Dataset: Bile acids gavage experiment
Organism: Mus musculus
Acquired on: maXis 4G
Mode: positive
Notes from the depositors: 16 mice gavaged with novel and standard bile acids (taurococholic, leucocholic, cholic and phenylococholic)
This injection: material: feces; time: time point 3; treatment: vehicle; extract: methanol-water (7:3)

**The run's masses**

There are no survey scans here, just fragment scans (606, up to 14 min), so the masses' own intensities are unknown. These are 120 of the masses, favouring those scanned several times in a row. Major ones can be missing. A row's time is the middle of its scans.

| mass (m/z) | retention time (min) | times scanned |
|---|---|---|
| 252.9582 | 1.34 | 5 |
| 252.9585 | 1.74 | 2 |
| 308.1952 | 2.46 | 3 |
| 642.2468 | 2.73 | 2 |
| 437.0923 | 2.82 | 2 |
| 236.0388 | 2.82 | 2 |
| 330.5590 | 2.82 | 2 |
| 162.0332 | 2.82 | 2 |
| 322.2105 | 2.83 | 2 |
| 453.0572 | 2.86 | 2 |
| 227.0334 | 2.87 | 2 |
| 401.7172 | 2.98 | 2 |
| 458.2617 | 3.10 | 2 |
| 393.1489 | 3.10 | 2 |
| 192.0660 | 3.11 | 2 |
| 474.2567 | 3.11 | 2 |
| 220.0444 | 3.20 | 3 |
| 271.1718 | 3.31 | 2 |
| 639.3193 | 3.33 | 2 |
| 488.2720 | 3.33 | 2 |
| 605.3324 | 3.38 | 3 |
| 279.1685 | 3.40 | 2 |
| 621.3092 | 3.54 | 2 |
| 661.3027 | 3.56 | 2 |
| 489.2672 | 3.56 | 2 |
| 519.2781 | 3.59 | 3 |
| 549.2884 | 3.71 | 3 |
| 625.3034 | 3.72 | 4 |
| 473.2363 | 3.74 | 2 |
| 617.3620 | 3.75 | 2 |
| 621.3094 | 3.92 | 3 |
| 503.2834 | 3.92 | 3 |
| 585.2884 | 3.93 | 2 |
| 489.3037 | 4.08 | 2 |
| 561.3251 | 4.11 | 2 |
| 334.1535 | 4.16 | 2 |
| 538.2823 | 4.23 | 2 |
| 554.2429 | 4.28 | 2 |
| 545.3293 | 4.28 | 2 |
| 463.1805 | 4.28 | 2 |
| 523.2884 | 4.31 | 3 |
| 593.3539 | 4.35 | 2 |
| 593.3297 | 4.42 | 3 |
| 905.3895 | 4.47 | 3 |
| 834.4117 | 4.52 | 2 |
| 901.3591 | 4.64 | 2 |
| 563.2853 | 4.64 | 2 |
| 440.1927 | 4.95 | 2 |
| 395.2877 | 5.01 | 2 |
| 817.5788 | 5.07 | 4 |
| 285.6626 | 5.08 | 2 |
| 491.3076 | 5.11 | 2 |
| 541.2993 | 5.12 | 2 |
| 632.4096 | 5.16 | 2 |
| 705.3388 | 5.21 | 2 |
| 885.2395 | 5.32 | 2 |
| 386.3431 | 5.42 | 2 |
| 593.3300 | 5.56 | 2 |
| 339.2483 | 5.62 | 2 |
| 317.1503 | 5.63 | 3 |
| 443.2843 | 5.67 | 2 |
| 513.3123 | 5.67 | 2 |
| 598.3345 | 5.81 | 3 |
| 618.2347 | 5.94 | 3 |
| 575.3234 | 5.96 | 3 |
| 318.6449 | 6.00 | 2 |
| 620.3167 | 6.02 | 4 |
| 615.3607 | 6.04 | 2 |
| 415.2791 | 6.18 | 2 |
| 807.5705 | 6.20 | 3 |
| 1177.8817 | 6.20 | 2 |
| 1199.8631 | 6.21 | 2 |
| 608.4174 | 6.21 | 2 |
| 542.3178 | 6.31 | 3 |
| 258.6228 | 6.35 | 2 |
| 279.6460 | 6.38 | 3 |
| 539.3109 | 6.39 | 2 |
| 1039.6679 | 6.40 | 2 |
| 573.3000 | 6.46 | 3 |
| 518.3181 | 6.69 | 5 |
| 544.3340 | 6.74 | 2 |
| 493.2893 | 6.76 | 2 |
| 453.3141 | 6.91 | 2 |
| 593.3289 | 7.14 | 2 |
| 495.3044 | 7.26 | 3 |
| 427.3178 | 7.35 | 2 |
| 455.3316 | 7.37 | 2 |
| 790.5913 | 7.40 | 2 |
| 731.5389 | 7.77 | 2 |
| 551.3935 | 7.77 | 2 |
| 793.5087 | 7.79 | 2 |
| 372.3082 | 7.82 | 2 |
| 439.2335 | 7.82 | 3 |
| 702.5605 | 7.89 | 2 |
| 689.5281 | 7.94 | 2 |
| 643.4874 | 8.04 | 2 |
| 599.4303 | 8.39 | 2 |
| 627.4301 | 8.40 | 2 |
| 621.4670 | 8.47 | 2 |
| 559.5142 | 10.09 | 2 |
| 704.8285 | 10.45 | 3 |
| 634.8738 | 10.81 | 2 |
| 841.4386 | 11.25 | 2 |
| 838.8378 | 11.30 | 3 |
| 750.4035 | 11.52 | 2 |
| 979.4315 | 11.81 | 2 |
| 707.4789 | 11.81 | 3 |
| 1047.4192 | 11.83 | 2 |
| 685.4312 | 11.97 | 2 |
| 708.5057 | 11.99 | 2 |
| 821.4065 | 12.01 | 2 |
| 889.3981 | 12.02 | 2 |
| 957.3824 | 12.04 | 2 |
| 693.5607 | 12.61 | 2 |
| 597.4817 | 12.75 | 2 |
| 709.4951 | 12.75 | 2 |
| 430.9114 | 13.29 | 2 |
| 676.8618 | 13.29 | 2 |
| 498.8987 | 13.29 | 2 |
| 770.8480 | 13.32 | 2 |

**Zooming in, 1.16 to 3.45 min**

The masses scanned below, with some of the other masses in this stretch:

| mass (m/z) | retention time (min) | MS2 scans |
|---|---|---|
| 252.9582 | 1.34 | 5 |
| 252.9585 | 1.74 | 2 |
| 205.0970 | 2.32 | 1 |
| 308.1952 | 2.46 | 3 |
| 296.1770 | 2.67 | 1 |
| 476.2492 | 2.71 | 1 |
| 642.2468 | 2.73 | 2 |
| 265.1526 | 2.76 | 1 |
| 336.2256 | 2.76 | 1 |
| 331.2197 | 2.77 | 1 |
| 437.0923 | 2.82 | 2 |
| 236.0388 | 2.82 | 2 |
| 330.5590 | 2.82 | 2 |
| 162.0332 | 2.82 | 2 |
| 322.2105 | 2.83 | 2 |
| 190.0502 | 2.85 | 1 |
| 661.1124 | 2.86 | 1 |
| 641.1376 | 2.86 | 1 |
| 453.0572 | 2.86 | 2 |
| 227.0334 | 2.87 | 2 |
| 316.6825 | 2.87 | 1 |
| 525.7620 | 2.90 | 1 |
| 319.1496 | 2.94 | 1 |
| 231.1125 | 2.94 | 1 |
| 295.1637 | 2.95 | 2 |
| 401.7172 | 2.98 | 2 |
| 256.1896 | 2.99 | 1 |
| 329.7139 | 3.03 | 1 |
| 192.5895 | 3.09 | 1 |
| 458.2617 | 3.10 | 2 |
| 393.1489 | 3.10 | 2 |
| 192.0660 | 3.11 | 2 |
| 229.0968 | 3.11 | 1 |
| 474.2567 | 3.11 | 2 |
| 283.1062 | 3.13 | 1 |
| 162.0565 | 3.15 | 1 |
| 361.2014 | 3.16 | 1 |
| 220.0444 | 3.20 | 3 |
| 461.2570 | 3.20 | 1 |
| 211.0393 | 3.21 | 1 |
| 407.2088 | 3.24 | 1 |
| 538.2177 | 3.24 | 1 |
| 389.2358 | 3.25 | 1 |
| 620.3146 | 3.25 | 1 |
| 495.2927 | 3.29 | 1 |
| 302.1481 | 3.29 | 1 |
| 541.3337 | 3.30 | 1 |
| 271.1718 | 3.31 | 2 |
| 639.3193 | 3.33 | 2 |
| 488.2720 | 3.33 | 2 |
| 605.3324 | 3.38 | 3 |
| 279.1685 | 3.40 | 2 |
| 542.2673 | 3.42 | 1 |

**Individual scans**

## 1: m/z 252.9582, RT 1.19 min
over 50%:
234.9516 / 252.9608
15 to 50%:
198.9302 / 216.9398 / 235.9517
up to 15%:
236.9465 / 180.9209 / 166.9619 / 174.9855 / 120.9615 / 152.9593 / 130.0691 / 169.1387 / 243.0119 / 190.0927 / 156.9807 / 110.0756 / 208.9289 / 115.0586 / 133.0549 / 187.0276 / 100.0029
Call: Reads as inorganic or metal-containing ion.

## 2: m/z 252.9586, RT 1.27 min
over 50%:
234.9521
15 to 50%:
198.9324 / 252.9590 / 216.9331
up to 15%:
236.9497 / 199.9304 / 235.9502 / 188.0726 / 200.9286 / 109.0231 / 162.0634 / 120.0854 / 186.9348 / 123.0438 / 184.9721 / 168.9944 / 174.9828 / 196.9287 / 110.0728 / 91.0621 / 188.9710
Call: Reads as inorganic or metal-containing ion.

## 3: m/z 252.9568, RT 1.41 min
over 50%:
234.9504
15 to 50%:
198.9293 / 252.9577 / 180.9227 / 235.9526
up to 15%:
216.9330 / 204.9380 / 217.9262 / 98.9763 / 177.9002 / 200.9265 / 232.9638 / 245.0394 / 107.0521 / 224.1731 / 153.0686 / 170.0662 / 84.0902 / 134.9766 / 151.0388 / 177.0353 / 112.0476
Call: Reads as inorganic or metal-containing ion.

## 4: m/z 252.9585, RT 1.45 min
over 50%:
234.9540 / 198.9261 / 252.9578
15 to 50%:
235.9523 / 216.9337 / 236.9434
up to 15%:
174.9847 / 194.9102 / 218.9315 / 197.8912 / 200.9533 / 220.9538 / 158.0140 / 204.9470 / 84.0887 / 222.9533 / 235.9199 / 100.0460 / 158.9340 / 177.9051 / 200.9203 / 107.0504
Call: Reads as inorganic or metal-containing ion.

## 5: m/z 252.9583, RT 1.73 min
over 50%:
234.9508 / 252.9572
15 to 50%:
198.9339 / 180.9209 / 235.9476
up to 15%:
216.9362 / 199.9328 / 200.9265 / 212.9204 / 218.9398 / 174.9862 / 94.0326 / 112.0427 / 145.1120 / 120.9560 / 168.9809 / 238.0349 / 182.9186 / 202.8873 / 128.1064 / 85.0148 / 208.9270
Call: Reads as inorganic or metal-containing ion.

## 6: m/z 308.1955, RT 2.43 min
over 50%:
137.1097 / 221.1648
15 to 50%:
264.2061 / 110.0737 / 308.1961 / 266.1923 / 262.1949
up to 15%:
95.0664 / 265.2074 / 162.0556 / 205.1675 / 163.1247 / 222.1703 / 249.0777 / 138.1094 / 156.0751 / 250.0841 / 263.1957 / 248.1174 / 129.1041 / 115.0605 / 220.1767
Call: Ion formula probably C16H26N3O3+. This scan alone may not settle the call.

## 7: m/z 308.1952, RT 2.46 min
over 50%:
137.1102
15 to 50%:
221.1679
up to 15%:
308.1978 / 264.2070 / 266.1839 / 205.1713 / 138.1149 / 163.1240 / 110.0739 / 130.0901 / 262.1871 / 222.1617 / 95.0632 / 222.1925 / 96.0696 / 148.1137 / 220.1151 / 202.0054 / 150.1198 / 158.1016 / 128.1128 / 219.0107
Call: Ion formula probably C16H26N3O3+. This scan alone may not settle the call. Some main peaks are unassigned, so the spectrum may be mixed.

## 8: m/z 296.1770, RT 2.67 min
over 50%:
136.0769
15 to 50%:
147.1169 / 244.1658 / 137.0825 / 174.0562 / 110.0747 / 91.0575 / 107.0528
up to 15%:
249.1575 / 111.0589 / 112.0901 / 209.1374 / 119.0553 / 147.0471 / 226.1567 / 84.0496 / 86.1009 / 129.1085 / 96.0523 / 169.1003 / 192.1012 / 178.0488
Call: Fragments with one fitting formula: 147.1169 C11H15+, 136.0769 C8H10NO+.

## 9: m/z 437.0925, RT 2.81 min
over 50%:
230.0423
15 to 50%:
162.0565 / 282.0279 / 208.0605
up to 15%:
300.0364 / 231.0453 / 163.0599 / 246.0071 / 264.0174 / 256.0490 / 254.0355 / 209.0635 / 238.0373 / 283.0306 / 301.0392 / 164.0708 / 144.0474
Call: Ion formula probably C20H18N2NaO8+.
Annotated peaks: 208.0605 C10H10NO4+; 230.0423 C10H9NNaO4+

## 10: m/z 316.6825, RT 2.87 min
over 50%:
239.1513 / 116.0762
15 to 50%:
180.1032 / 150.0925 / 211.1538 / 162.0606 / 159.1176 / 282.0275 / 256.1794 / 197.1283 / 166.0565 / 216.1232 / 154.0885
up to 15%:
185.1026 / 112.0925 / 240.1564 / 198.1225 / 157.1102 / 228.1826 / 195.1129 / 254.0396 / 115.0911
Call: Not annotated.

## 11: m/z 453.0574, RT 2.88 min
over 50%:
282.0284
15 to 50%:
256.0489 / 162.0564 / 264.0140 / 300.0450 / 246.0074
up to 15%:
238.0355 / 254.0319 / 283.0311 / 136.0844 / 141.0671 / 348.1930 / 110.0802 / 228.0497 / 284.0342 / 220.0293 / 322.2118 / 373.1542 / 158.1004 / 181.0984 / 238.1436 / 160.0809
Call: Tentative formulas, best first: C18H17N2O10S+, score 0.25.

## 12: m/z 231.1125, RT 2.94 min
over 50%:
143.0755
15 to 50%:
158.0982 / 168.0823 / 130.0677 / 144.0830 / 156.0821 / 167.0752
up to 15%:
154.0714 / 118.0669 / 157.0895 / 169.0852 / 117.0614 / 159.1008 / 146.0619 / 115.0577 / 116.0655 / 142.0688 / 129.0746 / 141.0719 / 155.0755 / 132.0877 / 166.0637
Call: Ion formula C13H15N2O2+; adduct and structure open. This scan alone may not settle the call. Some main peaks are unassigned, so the spectrum may be mixed.

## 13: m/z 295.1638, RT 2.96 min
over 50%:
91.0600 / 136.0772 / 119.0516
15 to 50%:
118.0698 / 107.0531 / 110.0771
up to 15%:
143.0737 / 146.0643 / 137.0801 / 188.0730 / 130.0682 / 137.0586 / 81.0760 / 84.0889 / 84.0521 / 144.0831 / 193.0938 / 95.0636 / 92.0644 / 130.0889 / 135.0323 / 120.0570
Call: Ion formula probably C15H23N2O4+. Some main peaks are unassigned, so the spectrum may be mixed.

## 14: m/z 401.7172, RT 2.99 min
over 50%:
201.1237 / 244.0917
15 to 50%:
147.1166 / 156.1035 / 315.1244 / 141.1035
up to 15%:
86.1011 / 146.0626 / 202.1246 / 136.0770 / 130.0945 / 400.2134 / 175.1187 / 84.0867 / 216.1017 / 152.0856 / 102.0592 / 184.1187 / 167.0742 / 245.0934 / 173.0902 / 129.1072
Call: Fragments with one fitting formula: 147.1166 C11H15+, 141.1035 C7H13N2O+, 136.0770 C8H10NO+.

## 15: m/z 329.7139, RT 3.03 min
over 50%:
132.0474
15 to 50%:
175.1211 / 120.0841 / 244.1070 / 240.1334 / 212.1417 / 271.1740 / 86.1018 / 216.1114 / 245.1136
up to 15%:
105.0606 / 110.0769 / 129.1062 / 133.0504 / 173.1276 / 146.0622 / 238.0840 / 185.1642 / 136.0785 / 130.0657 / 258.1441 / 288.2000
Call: Unassigned.

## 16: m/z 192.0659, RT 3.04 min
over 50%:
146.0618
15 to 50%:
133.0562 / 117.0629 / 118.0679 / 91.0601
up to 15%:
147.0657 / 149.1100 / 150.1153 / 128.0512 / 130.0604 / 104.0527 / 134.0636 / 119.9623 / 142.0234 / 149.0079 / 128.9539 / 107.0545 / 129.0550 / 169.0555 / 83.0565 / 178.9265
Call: Ion formula C10H10NO3+; adduct and structure open.

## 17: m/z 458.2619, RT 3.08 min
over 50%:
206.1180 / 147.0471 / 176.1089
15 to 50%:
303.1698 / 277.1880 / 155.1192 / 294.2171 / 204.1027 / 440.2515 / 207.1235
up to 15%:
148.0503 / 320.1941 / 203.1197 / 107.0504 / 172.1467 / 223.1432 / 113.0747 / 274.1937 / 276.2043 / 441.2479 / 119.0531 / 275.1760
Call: Likely formula C25H35N3O5 ([M+H]+, ion C25H36N3O5+). This scan alone may not settle the call.
Annotated peaks: 107.0504 C7H7O+; 155.1192 C8H15N2O+; 203.1197 C12H15N2O+; 204.1027 C12H14NO2+; 206.1180 C12H16NO2+; 223.1432 C12H19N2O2+; 275.1760 C16H23N2O2+; 294.2171 C16H28N3O2+; 303.1698 C17H23N2O3+

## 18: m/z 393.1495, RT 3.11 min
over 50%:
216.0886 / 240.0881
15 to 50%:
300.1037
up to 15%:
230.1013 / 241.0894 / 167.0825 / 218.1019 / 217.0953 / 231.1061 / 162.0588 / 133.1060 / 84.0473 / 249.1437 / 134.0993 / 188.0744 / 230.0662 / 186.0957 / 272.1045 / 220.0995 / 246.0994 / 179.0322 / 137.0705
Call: Ion formula probably C16H21N6O6+. This scan alone may not settle the call.
Annotated peaks: 137.0705 C7H9N2O+; 167.0825 C8H11N2O2+; 218.1019 C9H16NO5+; 272.1045 C14H14N3O3+
Candidates for C16H20N6O6 [M+H]+, with the chance of each: COC(=O)NC(C(=O)OC)C(O)Cc1c(C)nc2n(C)c3nc[nH]c3c(=O)n12, p=0.30; none of these, p=0.70

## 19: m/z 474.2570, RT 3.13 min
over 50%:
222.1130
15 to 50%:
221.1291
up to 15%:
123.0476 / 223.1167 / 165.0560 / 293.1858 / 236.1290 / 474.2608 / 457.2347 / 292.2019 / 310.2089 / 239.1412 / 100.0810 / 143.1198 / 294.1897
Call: [M+H]+ of C25H35N3O6, probably Di-dihydrocaffeoyl spermidine, O=C(CCc1ccc(O)c(O)c1)NCCCCNCCCNC(=O)CCc1ccc(O)c(O)c1. Likely class: Phenols.
Annotated peaks: 165.0560 C9H9O3+ from *C(=O)CCc1ccc(O)c(O)c1; 221.1291 C12H17N2O2+; 222.1130 C12H16NO3+ from *CCCNC(=O)CCc1ccc(O)c(O)c1; 236.1290 C13H18NO3+ from *CCCCNC(=O)CCc1ccc(O)c(O)c1; 293.1858 C16H25N2O3+; 474.2608 C25H36N3O6+ (precursor)
Candidates for C25H35N3O6 [M+H]+, with the chance of each: Di-dihydrocaffeoyl spermidine, O=C(CCc1ccc(O)c(O)c1)NCCCCNCCCNC(=O)CCc1ccc(O)c(O)c1, p=0.79; NCCCCN(CCCNC(=O)CCc1ccc(O)c(O)c1)C(=O)CCc1ccc(O)c(O)c1, p=0.06; NCCCNCCCCN(C(=O)CCc1ccc(O)c(O)c1)C(=O)CCc1ccc(O)c(O)c1, p=0.03; NCCCN(CCCCNC(=O)CCc1ccc(O)c(O)c1)C(=O)CCc1ccc(O)c(O)c1, p=0.03; none of these, p=0.09

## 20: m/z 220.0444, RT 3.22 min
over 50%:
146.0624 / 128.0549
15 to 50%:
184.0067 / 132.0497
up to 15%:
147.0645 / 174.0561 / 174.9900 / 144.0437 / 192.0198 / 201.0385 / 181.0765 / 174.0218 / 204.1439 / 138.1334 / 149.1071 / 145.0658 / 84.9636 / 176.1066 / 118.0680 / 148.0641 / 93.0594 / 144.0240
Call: No confident match or formula.

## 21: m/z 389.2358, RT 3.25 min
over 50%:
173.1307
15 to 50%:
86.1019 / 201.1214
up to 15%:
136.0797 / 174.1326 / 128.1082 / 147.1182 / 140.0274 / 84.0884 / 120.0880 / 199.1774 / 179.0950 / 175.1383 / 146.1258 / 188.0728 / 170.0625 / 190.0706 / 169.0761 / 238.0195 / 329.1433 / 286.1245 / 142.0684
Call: Fragments with one fitting formula: 147.1182 C11H15+, 128.1082 C7H14NO+.

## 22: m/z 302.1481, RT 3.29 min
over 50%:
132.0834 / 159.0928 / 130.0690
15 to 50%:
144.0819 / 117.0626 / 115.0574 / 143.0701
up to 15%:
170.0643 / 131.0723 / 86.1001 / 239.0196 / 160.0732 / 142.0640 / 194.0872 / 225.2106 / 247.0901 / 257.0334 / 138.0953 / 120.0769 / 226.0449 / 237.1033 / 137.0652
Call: Likely formula C16H19N3O3 ([M+H]+, ion C16H20N3O3+). Some main peaks are unassigned, so the spectrum may be mixed.

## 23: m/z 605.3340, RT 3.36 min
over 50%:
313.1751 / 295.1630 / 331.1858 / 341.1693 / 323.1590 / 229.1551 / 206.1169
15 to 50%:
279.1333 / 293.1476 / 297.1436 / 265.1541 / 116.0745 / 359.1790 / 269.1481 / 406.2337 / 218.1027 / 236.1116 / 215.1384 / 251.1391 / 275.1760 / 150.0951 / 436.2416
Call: Likely formula C27H48N4O11 ([M+H]+, ion C27H49N4O11+). Likely class: Carboxylic acids and derivatives.
Annotated peaks: 206.1169 C12H16NO2+; 215.1384 C10H19N2O3+; 218.1027 C9H16NO5+; 229.1551 C11H21N2O3+; 251.1391 C13H19N2O3+; 265.1541 C14H21N2O3+; 275.1760 C16H23N2O2+; 279.1333 C14H19N2O4+; 297.1436 C14H21N2O5+; 313.1751 C15H25N2O5+; 331.1858 C15H27N2O6+; 359.1790 C11H27N4O9+

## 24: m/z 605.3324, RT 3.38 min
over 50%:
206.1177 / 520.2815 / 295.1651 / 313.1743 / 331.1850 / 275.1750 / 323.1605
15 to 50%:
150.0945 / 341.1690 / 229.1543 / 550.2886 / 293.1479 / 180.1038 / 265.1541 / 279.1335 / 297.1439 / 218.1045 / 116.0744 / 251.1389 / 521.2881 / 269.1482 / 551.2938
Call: Likely formula C27H48N4O11 ([M+H]+, ion C27H49N4O11+). This scan alone may not settle the call.
Annotated peaks: 206.1177 C12H16NO2+; 218.1045 C12H14N2O2+•; 229.1543 C11H21N2O3+; 251.1389 C13H19N2O3+; 265.1541 C14H21N2O3+; 269.1482 C13H21N2O4+; 275.1750 C16H23N2O2+; 279.1335 C14H19N2O4+; 295.1651 C15H23N2O4+; 297.1439 C14H21N2O5+; 323.1605 C16H23N2O5+; 550.2886 C23H42N4O11+•; 551.2938 C23H43N4O11+ (C4H6 lost)

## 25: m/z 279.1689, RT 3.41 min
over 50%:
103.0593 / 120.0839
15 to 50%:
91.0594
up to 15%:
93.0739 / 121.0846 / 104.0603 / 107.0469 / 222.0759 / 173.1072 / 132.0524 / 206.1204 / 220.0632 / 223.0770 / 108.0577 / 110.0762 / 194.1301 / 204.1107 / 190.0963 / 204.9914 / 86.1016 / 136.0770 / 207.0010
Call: Likely formula C15H22N2O3 ([M+H]+, ion C15H23N2O3+). Some main peaks are unassigned, so the spectrum may be mixed.

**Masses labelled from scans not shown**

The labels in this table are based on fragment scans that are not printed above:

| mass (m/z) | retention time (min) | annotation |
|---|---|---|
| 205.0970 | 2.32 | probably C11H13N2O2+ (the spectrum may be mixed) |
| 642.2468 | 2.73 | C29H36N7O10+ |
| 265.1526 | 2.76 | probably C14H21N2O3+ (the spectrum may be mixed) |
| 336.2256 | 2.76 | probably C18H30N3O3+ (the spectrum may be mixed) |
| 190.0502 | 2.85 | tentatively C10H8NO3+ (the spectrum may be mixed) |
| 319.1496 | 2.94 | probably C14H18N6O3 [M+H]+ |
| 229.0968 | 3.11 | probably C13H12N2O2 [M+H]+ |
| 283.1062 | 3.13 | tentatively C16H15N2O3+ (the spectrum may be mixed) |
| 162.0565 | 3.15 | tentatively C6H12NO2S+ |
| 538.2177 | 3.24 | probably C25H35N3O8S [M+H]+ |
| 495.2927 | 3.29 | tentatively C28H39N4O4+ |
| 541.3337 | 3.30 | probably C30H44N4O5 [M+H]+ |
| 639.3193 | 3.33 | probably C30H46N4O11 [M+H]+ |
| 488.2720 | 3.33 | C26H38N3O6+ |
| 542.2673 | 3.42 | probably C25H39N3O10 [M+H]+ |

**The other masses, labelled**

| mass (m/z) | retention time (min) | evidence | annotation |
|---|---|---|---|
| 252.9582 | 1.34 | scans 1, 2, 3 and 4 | probably an inorganic or metal-containing ion |
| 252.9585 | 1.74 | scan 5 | probably an inorganic or metal-containing ion |
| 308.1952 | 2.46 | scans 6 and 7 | tentatively C16H26N3O3+ |
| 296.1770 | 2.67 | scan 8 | not assigned |
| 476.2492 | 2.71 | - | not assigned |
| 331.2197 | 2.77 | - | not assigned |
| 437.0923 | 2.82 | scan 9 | tentatively C20H18N2NaO8+ |
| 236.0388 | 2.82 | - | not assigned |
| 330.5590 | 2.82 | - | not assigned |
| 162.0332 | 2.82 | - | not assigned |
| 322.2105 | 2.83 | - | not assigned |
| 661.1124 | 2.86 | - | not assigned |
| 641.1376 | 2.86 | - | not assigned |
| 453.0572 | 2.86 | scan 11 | not assigned |
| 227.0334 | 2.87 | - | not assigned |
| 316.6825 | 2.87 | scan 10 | not assigned |
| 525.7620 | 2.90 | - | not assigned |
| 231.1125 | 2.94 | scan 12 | probably C13H15N2O2+ (the spectrum may be mixed) |
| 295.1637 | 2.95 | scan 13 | tentatively C15H23N2O4+ (the spectrum may be mixed) |
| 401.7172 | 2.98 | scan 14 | not assigned |
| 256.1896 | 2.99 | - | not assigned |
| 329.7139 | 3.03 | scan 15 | not assigned |
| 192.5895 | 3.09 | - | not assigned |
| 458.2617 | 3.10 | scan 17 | probably C25H35N3O5 [M+H]+ |
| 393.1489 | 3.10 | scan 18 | tentatively C16H21N6O6+ |
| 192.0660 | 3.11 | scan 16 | probably C10H10NO3+ |
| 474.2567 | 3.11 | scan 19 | likely Di-dihydrocaffeoyl spermidine, C25H35N3O6 [M+H]+ |
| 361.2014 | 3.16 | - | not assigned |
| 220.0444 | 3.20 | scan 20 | not assigned |
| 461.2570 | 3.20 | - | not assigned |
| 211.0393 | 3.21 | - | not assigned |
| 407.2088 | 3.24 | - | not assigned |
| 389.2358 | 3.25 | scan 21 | not assigned |
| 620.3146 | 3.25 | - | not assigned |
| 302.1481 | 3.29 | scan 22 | probably C16H19N3O3 [M+H]+ (the spectrum may be mixed) |
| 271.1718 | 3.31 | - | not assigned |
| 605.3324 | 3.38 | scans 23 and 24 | probably C27H48N4O11 [M+H]+ |
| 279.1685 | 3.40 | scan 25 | probably C15H22N2O3 [M+H]+ (the spectrum may be mixed) |